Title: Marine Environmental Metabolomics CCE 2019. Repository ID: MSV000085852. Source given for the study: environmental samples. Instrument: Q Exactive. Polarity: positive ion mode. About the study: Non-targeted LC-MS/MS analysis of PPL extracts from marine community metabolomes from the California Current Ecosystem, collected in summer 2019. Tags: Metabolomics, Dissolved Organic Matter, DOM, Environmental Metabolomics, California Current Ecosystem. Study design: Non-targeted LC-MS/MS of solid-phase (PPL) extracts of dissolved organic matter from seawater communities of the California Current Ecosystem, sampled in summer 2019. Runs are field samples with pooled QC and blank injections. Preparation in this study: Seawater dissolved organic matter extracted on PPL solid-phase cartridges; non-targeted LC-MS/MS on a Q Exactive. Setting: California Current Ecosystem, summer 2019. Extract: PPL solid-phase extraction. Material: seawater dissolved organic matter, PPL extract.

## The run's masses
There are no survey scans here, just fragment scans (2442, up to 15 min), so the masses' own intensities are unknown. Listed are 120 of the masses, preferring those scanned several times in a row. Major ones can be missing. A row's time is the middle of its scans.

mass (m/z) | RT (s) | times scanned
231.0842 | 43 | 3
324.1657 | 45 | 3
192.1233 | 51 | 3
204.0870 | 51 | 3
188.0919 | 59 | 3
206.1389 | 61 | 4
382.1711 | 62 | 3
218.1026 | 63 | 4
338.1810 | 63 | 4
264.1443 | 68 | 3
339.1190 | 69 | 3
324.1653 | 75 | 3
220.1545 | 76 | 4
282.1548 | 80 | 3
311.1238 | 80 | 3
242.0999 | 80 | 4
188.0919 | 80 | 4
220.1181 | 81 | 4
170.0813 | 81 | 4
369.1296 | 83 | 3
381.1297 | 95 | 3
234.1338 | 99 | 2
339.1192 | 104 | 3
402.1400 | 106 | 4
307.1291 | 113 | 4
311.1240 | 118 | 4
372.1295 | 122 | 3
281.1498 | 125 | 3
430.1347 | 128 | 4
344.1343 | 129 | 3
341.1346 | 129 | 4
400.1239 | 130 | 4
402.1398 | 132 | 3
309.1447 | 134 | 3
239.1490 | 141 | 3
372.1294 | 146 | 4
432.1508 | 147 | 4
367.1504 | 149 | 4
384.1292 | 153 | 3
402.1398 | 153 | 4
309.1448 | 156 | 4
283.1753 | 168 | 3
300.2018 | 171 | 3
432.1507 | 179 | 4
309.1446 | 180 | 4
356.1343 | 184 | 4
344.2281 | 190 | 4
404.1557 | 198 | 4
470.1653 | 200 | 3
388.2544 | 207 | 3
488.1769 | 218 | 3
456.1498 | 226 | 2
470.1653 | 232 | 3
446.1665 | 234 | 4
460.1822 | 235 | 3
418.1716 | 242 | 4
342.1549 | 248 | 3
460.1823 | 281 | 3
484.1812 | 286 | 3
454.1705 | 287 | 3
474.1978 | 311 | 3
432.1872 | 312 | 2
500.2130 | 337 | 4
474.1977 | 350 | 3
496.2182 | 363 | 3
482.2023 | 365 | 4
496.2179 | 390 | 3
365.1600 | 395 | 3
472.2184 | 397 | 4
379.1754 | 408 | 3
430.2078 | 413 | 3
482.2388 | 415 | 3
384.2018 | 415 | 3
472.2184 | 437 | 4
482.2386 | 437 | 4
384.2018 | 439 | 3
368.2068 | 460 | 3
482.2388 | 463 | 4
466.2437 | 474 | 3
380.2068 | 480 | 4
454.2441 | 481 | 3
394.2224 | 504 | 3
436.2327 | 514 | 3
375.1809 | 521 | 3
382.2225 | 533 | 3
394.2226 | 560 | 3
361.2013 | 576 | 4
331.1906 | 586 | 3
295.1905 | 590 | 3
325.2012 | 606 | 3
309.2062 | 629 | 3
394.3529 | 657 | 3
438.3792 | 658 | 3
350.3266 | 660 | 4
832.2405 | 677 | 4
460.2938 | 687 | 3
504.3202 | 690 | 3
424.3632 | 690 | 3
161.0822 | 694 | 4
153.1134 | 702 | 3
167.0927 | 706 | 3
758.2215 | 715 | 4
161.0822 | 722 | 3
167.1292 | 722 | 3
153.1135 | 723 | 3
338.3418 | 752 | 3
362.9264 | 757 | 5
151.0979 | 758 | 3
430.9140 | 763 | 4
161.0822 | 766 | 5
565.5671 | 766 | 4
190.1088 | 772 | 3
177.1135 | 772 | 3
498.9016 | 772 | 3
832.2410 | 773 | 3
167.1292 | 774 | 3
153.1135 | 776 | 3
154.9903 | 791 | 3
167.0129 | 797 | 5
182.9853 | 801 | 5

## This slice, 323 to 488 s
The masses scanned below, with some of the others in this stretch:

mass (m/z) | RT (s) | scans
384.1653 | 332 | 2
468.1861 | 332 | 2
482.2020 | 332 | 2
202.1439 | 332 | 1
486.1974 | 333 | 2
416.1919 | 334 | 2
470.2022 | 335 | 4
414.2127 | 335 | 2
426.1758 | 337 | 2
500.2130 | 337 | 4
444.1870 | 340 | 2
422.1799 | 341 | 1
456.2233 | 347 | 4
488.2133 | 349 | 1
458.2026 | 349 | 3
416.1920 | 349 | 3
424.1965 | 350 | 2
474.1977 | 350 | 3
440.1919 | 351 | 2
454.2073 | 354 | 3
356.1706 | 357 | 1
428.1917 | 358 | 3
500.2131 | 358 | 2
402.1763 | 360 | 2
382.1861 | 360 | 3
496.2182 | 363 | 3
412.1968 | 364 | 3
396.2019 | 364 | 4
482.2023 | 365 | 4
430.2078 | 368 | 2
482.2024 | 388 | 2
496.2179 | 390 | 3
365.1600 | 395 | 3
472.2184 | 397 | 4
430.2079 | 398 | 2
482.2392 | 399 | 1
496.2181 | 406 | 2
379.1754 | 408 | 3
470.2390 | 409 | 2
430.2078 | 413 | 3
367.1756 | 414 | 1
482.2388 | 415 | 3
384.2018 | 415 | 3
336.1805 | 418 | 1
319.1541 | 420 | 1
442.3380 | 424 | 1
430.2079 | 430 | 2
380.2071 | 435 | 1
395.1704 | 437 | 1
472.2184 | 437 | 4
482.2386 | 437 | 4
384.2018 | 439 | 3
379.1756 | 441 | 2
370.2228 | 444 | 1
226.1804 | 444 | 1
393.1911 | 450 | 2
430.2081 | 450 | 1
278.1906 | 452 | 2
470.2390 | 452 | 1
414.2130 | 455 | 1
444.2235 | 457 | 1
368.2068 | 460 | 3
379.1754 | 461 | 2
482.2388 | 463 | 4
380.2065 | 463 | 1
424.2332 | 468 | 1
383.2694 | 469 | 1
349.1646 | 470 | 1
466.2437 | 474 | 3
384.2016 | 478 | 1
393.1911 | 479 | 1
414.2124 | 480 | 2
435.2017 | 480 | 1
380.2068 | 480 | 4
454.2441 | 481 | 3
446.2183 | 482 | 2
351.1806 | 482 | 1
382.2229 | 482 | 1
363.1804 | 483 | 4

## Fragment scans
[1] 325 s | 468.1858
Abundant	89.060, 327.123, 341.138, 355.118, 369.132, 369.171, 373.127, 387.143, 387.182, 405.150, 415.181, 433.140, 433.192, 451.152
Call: Tentative composition C22H30NO10+.

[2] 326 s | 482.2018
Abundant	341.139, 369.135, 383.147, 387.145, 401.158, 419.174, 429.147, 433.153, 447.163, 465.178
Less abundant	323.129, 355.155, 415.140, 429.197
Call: Neutral losses: NH3 to 465.178.

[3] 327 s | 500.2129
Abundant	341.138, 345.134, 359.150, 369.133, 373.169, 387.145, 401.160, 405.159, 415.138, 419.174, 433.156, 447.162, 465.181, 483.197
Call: Composition C23H34NO11+; not identified further.

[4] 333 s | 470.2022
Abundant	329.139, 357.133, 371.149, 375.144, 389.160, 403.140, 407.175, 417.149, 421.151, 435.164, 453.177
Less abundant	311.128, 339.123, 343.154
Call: Likely formula C22H28O10 ([M+NH4]+, ion C22H32NO10+).
Annotated peaks: 453.177 C22H29O10+ (NH3 lost); 421.151 C21H25O9+; 403.140 C21H23O8+; 389.160 C21H25O7+; 375.144 C20H23O7+; 357.133 C20H21O6+; 343.154 C20H23O5+; 339.123 C20H19O5+; 329.139 C19H21O5+; 311.128 C19H19O4+

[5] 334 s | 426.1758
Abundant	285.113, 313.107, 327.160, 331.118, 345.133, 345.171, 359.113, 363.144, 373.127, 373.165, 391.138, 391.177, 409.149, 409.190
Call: Likely formula C20H24O9 ([M+NH4]+, ion C20H28NO9+).

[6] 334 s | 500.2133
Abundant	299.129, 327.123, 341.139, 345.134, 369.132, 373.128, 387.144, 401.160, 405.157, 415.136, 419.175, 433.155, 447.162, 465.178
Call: Tentative composition C23H34NO11+.

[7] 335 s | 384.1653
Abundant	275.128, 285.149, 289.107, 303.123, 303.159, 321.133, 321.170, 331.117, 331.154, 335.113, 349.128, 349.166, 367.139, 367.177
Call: Likely formula C18H22O8 ([M+NH4]+, ion C18H26NO8+).
Annotated peaks: 335.113 C17H19O7+; 321.133 C17H21O6+ (CH5NO2 lost); 303.123 C17H19O5+; 289.107 C16H17O5+; 275.128 C16H19O4+ (C2H7NO4 lost)

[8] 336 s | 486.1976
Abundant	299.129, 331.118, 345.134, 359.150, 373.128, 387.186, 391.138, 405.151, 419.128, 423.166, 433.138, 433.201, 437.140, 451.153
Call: Composition C22H32NO11+; not identified further. This scan alone may not settle the call.

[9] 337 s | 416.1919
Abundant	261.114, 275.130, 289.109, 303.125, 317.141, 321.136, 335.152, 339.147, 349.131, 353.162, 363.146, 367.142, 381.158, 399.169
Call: Likely formula C19H26O9 ([M+NH4]+, ion C19H30NO9+).

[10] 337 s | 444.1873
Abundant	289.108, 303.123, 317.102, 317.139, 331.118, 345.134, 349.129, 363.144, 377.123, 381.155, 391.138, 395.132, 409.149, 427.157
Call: Likely formula C20H26O10 ([M+NH4]+, ion C20H30NO10+). This scan alone may not settle the call.
Annotated peaks: 381.155 C19H25O8+ (CH5NO2 lost); 377.123 C19H21O8+; 363.144 C19H23O7+; 349.129 C18H21O7+; 345.134 C19H21O6+; 331.118 C18H19O6+; 317.139 C18H21O5+; 317.102 C17H17O6+; 303.123 C17H19O5+

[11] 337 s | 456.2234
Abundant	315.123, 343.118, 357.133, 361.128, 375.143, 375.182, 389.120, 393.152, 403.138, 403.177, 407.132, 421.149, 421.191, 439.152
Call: Likely formula C22H30O9 ([M+NH4]+, ion C22H34NO9+).

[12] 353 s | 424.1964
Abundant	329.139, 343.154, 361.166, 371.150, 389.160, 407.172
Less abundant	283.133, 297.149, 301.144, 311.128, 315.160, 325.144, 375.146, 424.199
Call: Likely formula C21H26O8 ([M+NH4]+, ion C21H30NO8+).
Annotated peaks: 424.199 C21H30NO8+ (precursor); 407.172 C21H27O8+ (NH3 lost); 389.160 C21H25O7+ (H2O + NH3 lost); 375.146 C20H23O7+; 371.150 C21H23O6+ (2 H2O + NH3 lost); 361.166 C20H25O6+ (CH5NO2 lost); 343.154 C20H23O5+; 329.139 C19H21O5+; 325.144 C20H21O4+; 315.160 C19H23O4+ (C2H7NO4 lost); 311.128 C19H19O4+; 301.144 C18H21O4+ (C3H9NO4 lost); 297.149 C19H21O3+; 283.133 C18H19O3+

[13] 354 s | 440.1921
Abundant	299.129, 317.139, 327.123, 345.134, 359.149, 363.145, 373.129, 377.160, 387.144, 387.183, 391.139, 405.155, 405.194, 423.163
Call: Likely formula C21H26O9 ([M+NH4]+, ion C21H30NO9+).
Annotated peaks: 405.155 C21H25O8+ (H2O + NH3 lost); 391.139 C20H23O8+; 387.144 C21H23O7+ (2 H2O + NH3 lost); 377.160 C20H25O7+ (CH5NO2 lost); 373.129 C20H21O7+; 363.145 C19H23O7+ (C2H7NO2 lost); 359.149 C20H23O6+; 345.134 C19H21O6+; 327.123 C19H19O5+; 317.139 C18H21O5+ (C3H9NO4 lost); 299.129 C18H19O4+

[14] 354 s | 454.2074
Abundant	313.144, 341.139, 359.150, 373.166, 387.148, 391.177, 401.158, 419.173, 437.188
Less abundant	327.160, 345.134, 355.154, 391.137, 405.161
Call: Likely formula C22H28O9 ([M+NH4]+, ion C22H32NO9+). Likely class: Prenol lipids.
Annotated peaks: 419.173 C22H27O8+ (H2O + NH3 lost); 391.177 C21H27O7+ (CH5NO2 lost); 373.166 C21H25O6+; 359.150 C20H23O6+; 355.154 C21H23O5+; 345.134 C19H21O6+; 341.139 C20H21O5+; 327.160 C20H23O4+; 313.144 C19H21O4+

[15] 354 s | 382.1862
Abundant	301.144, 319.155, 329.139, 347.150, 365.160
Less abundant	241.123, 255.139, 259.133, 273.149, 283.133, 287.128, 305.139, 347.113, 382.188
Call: Likely formula C19H24O7 ([M+NH4]+, ion C19H28NO7+).
Annotated peaks: 382.188 C19H28NO7+ (precursor); 365.160 C19H25O7+ (NH3 lost); 347.150 C19H23O6+ (H2O + NH3 lost); 329.139 C19H21O5+ (2 H2O + NH3 lost); 319.155 C18H23O5+ (CH5NO2 lost); 305.139 C17H21O5+ (C2H7NO2 lost); 301.144 C18H21O4+; 287.128 C17H19O4+; 283.133 C18H19O3+; 273.149 C17H21O3+ (C2H7NO4 lost); 259.133 C16H19O3+ (C3H9NO4 lost); 255.139 C17H19O2+; 241.123 C16H17O2+

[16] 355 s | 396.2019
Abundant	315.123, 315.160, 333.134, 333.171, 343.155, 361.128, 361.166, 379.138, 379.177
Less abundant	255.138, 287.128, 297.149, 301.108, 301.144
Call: Likely formula C20H26O7 ([M+NH4]+, ion C20H30NO7+).
Annotated peaks: 379.177 C20H27O7+ (NH3 lost); 361.166 C20H25O6+ (H2O + NH3 lost); 343.155 C20H23O5+ (2 H2O + NH3 lost); 333.171 C19H25O5+ (CH5NO2 lost); 333.134 C18H21O6+; 315.160 C19H23O4+; 315.123 C18H19O5+; 301.144 C18H21O4+; 301.108 C17H17O5+; 297.149 C19H21O3+; 287.128 C17H19O4+; 255.138 C17H19O2+

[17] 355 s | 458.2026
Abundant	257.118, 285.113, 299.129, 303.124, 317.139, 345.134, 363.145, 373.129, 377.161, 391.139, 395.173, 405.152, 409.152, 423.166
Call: Likely formula C21H28O10 ([M+NH4]+, ion C21H32NO10+).
Annotated peaks: 423.166 C21H27O9+ (H2O + NH3 lost); 409.152 C20H25O9+; 391.139 C20H23O8+; 377.161 C20H25O7+; 373.129 C20H21O7+; 363.145 C19H23O7+; 345.134 C19H21O6+; 317.139 C18H21O5+; 299.129 C18H19O4+

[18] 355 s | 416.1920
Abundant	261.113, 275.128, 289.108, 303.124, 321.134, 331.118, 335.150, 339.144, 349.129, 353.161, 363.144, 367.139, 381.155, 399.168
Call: Likely formula C19H26O9 ([M+NH4]+, ion C19H30NO9+).
Annotated peaks: 381.155 C19H25O8+ (H2O + NH3 lost); 367.139 C18H23O8+; 363.144 C19H23O7+ (2 H2O + NH3 lost); 353.161 C18H25O7+ (CH5NO2 lost); 349.129 C18H21O7+; 339.144 C17H23O7+ (C2H7NO2 lost); 335.150 C18H23O6+; 331.118 C18H19O6+; 321.134 C17H21O6+; 303.124 C17H19O5+; 289.108 C16H17O5+; 275.128 C16H19O4+

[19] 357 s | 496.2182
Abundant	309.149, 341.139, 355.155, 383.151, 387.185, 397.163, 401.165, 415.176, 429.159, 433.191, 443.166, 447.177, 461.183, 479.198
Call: Composition C24H34NO10+; not identified further.
Annotated peaks: 461.183 C24H29O9+ (H2O + NH3 lost); 415.176 C23H27O7+; 383.151 C22H23O6+; 355.155 C21H23O5+

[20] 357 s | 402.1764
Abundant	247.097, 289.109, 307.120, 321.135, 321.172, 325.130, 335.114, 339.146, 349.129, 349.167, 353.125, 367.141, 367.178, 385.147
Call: Likely formula C18H24O9 ([M+NH4]+, ion C18H28NO9+).
Annotated peaks: 367.141 C18H23O8+ (H2O + NH3 lost); 353.125 C17H21O8+; 349.129 C18H21O7+ (2 H2O + NH3 lost); 339.146 C17H23O7+ (CH5NO2 lost); 335.114 C17H19O7+; 325.130 C16H21O7+ (C2H7NO2 lost); 321.135 C17H21O6+; 307.120 C16H19O6+; 289.109 C16H17O5+

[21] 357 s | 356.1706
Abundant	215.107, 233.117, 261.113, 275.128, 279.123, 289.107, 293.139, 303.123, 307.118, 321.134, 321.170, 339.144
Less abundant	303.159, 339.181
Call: Composition C17H26NO7+; not identified further.
Annotated peaks: 339.144 C17H23O7+ (NH3 lost); 321.134 C17H21O6+ (H2O + NH3 lost); 307.118 C16H19O6+; 303.123 C17H19O5+ (2 H2O + NH3 lost); 293.139 C16H21O5+ (CH5NO2 lost); 289.107 C16H17O5+; 279.123 C15H19O5+ (C2H7NO2 lost); 275.128 C16H19O4+; 261.113 C15H17O4+; 233.117 C14H17O3+ (C3H9NO4 lost); 215.107 C14H15O2+

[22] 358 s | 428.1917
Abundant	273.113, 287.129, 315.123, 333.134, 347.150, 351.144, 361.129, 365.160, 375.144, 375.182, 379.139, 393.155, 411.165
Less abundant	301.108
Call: Likely formula C20H26O9 ([M+NH4]+, ion C20H30NO9+).
Annotated peaks: 393.155 C20H25O8+ (H2O + NH3 lost); 365.160 C19H25O7+ (CH5NO2 lost); 361.129 C19H21O7+; 351.144 C18H23O7+ (C2H7NO2 lost); 347.150 C19H23O6+; 333.134 C18H21O6+; 315.123 C18H19O5+; 301.108 C17H17O5+; 287.129 C17H19O4+

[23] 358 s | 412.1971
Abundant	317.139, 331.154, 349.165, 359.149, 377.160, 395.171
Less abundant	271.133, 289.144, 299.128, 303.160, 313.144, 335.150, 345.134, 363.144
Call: Likely formula C20H26O8 ([M+NH4]+, ion C20H30NO8+).
Annotated peaks: 395.171 C20H27O8+ (NH3 lost); 377.160 C20H25O7+ (H2O + NH3 lost); 363.144 C19H23O7+; 359.149 C20H23O6+ (2 H2O + NH3 lost); 349.165 C19H25O6+ (CH5NO2 lost); 345.134 C19H21O6+; 335.150 C18H23O6+ (C2H7NO2 lost); 331.154 C19H23O5+; 317.139 C18H21O5+; 313.144 C19H21O4+; 303.160 C18H23O4+ (C2H7NO4 lost); 299.128 C18H19O4+; 289.144 C17H21O4+ (C3H9NO4 lost); 271.133 C17H19O3+

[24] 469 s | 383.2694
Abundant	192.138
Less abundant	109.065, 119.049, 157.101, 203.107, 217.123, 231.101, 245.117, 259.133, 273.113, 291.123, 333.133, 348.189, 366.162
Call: Tentative composition C24H35N2O2+.
Annotated peaks: 217.123 C14H17O2+ (C10H18N2 lost); 203.107 C13H15O2+ (C11H20N2 lost); 192.138 C12H18NO+ (C12H17NO lost); 157.101 C12H13+; 119.049 C8H7O+; 109.065 C7H9O+

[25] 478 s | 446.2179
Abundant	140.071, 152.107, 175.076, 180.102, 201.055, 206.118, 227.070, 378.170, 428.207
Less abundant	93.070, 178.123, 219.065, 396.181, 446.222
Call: Composition C24H32NO7+; not identified further.
Annotated peaks: 446.222 C24H32NO7+ (precursor); 428.207 C24H30NO6+ (H2O lost); 396.181 C23H26NO5+; 378.170 C23H24NO4+; 227.070 C14H11O3+; 219.065 C12H11O4+; 206.118 C12H16NO2+; 201.055 C12H9O3+; 180.102 C10H14NO2+; 178.123 C11H16NO+; 175.076 C11H11O2+; 152.107 C9H14NO+; 140.071 C7H10NO2+; 93.070 C7H9+

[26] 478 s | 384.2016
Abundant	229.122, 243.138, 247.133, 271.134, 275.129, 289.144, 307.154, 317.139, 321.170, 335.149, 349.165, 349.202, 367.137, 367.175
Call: Likely formula C19H26O7 ([M+NH4]+, ion C19H30NO7+).
Annotated peaks: 349.165 C19H25O6+ (H2O + NH3 lost); 335.149 C18H23O6+; 321.170 C18H25O5+ (CH5NO2 lost); 317.139 C18H21O5+; 307.154 C17H23O5+ (C2H7NO2 lost); 289.144 C17H21O4+; 275.129 C16H19O4+; 271.134 C17H19O3+; 247.133 C15H19O3+ (C4H11NO4 lost); 243.138 C16H19O2+

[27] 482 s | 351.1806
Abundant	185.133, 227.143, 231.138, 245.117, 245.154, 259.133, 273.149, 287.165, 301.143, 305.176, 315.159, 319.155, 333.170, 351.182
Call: Composition C19H27O6+; not identified further.
Annotated peaks: 351.182 C19H27O6+ (precursor); 333.170 C19H25O5+ (H2O lost); 319.155 C18H23O5+ (CH4O lost); 315.159 C19H23O4+ (2 H2O lost); 305.176 C18H25O4+ (CH2O2 lost); 287.165 C18H23O3+ (CH2O2 + H2O lost); 273.149 C17H21O3+ (C2H6O3 lost); 259.133 C16H19O3+ (C3H8O3 lost); 245.154 C16H21O2+ (C3H6O4 lost); 227.143 C16H19O+ (C3H8O5 lost); 185.133 C14H17+ (C5H10O6 lost)

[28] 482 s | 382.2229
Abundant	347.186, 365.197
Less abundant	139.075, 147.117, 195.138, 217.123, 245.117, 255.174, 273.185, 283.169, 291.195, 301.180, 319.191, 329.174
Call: Likely formula C20H28O6 ([M+NH4]+, ion C20H32NO6+).
Annotated peaks: 365.197 C20H29O6+ (NH3 lost); 347.186 C20H27O5+ (H2O + NH3 lost); 319.191 C19H27O4+ (CH5NO2 lost); 217.123 C14H17O2+ (C6H15NO4 lost); 195.138 C12H19O2+ (C8H13NO4 lost); 147.117 C11H15+; 139.075 C8H11O2+

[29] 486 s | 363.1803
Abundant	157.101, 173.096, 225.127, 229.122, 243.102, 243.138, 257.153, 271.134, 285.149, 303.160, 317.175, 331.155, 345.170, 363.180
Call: Composition C20H27O6+; not identified further.
Annotated peaks: 363.180 C20H27O6+ (precursor); 345.170 C20H25O5+ (H2O lost); 331.155 C19H23O5+ (CH4O lost); 317.175 C19H25O4+ (CH2O2 lost); 303.160 C18H23O4+ (C2H4O2 lost); 285.149 C18H21O3+ (C2H6O3 lost); 271.134 C17H19O3+ (C3H8O3 lost); 243.138 C16H19O2+ (C4H8O4 lost); 243.102 C15H15O3+ (C5H12O3 lost); 229.122 C15H17O2+ (C5H10O4 lost); 225.127 C16H17O+ (C4H10O5 lost); 173.096 C12H13O+ (C8H14O5 lost); 157.101 C12H13+

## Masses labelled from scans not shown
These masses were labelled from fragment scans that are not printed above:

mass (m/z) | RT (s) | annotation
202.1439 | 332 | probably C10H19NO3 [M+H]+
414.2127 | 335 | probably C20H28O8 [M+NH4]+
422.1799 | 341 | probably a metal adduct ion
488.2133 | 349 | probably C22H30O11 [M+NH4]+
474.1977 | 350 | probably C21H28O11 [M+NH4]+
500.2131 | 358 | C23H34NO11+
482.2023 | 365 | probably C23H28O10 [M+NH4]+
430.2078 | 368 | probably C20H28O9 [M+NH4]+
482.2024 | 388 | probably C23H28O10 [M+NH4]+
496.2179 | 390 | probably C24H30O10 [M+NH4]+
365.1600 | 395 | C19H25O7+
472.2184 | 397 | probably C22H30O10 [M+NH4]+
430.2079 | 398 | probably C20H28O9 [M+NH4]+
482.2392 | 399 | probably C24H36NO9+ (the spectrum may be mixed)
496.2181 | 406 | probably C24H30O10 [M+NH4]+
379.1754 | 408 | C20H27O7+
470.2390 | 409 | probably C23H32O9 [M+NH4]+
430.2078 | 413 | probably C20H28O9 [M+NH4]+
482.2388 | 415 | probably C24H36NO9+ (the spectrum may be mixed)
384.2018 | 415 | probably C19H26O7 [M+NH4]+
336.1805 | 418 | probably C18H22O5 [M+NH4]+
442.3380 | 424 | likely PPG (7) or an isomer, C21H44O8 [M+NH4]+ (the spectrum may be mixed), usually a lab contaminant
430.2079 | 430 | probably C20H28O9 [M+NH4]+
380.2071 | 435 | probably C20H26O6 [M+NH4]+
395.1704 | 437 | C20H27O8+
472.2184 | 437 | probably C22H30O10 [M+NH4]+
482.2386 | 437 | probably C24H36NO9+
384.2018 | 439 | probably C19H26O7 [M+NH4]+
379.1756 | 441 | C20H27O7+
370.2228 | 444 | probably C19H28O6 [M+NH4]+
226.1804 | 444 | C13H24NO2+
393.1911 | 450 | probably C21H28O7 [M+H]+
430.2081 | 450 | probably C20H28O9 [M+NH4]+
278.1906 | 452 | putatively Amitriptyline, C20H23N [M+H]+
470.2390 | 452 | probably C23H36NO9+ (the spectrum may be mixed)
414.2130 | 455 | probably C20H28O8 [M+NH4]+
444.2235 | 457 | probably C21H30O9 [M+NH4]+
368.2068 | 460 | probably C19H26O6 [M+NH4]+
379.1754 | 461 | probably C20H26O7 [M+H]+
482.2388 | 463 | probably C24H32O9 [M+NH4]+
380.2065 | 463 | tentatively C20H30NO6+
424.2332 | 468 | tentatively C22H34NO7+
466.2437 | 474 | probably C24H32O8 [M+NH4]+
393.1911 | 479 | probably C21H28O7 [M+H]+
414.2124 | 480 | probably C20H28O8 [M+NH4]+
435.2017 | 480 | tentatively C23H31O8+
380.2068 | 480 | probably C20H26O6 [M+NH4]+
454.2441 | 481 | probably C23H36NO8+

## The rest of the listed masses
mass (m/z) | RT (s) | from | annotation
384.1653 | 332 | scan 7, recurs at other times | probably C18H22O8 [M+NH4]+ (perhaps background, or a peak's tail)
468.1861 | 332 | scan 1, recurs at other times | tentatively C22H30NO10+ (perhaps background, or a peak's tail)
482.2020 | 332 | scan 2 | unlabelled
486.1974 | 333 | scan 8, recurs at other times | probably C22H32NO11+ (perhaps background, or a peak's tail)
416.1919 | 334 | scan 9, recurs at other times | probably C19H26O9 [M+NH4]+ (perhaps background, or a peak's tail)
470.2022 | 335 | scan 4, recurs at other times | probably C22H28O10 [M+NH4]+ (perhaps background, or a peak's tail)
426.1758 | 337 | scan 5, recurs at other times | probably C20H24O9 [M+NH4]+ (perhaps background, or a peak's tail)
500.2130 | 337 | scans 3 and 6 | probably C23H34NO11+
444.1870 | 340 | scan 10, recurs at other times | probably C20H26O10 [M+NH4]+ (perhaps background, or a peak's tail)
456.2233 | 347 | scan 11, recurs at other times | probably C22H30O9 [M+NH4]+ (perhaps background, or a peak's tail)
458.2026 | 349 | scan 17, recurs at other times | probably C21H28O10 [M+NH4]+ (perhaps background, or a peak's tail)
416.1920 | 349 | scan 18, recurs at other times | probably C19H26O9 [M+NH4]+ (perhaps background, or a peak's tail)
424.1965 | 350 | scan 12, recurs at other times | probably C21H26O8 [M+NH4]+ (perhaps background, or a peak's tail)
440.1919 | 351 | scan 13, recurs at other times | probably C21H26O9 [M+NH4]+ (perhaps background, or a peak's tail)
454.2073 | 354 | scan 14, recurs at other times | probably C22H28O9 [M+NH4]+ (perhaps background, or a peak's tail)
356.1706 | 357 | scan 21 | C17H26NO7+
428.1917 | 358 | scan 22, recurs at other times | probably C20H26O9 [M+NH4]+ (perhaps background, or a peak's tail)
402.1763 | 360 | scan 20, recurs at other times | probably C18H24O9 [M+NH4]+ (perhaps background, or a peak's tail)
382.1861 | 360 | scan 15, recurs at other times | probably C19H24O7 [M+NH4]+ (perhaps background, or a peak's tail)
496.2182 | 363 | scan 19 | C24H34NO10+
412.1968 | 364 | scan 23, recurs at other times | probably C20H26O8 [M+NH4]+ (perhaps background, or a peak's tail)
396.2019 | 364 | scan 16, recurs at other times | probably C20H26O7 [M+NH4]+ (perhaps background, or a peak's tail)
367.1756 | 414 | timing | probably [M+H]+ of the molecule that gives 384.2018 (C19H26O7)
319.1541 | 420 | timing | probably [M+H]+ of the molecule that gives 336.1805 (C18H22O5)
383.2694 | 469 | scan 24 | tentatively C24H35N2O2+
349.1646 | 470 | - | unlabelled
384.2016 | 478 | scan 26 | probably C19H26O7 [M+NH4]+
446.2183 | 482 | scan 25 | C24H32NO7+
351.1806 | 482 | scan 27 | C19H27O6+
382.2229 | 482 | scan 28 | probably C20H28O6 [M+NH4]+
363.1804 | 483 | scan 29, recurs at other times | C20H27O6+ (perhaps background, or a peak's tail)

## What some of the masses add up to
- At 415 s, 2 masses probably come from one molecule, C19H26O7: 384.2018 [M+NH4]+ and 367.1756 [M+H]+.
- At 418 s, 2 masses probably come from one molecule, C18H22O5: 336.1805 [M+NH4]+ and 319.1541 [M+H]+.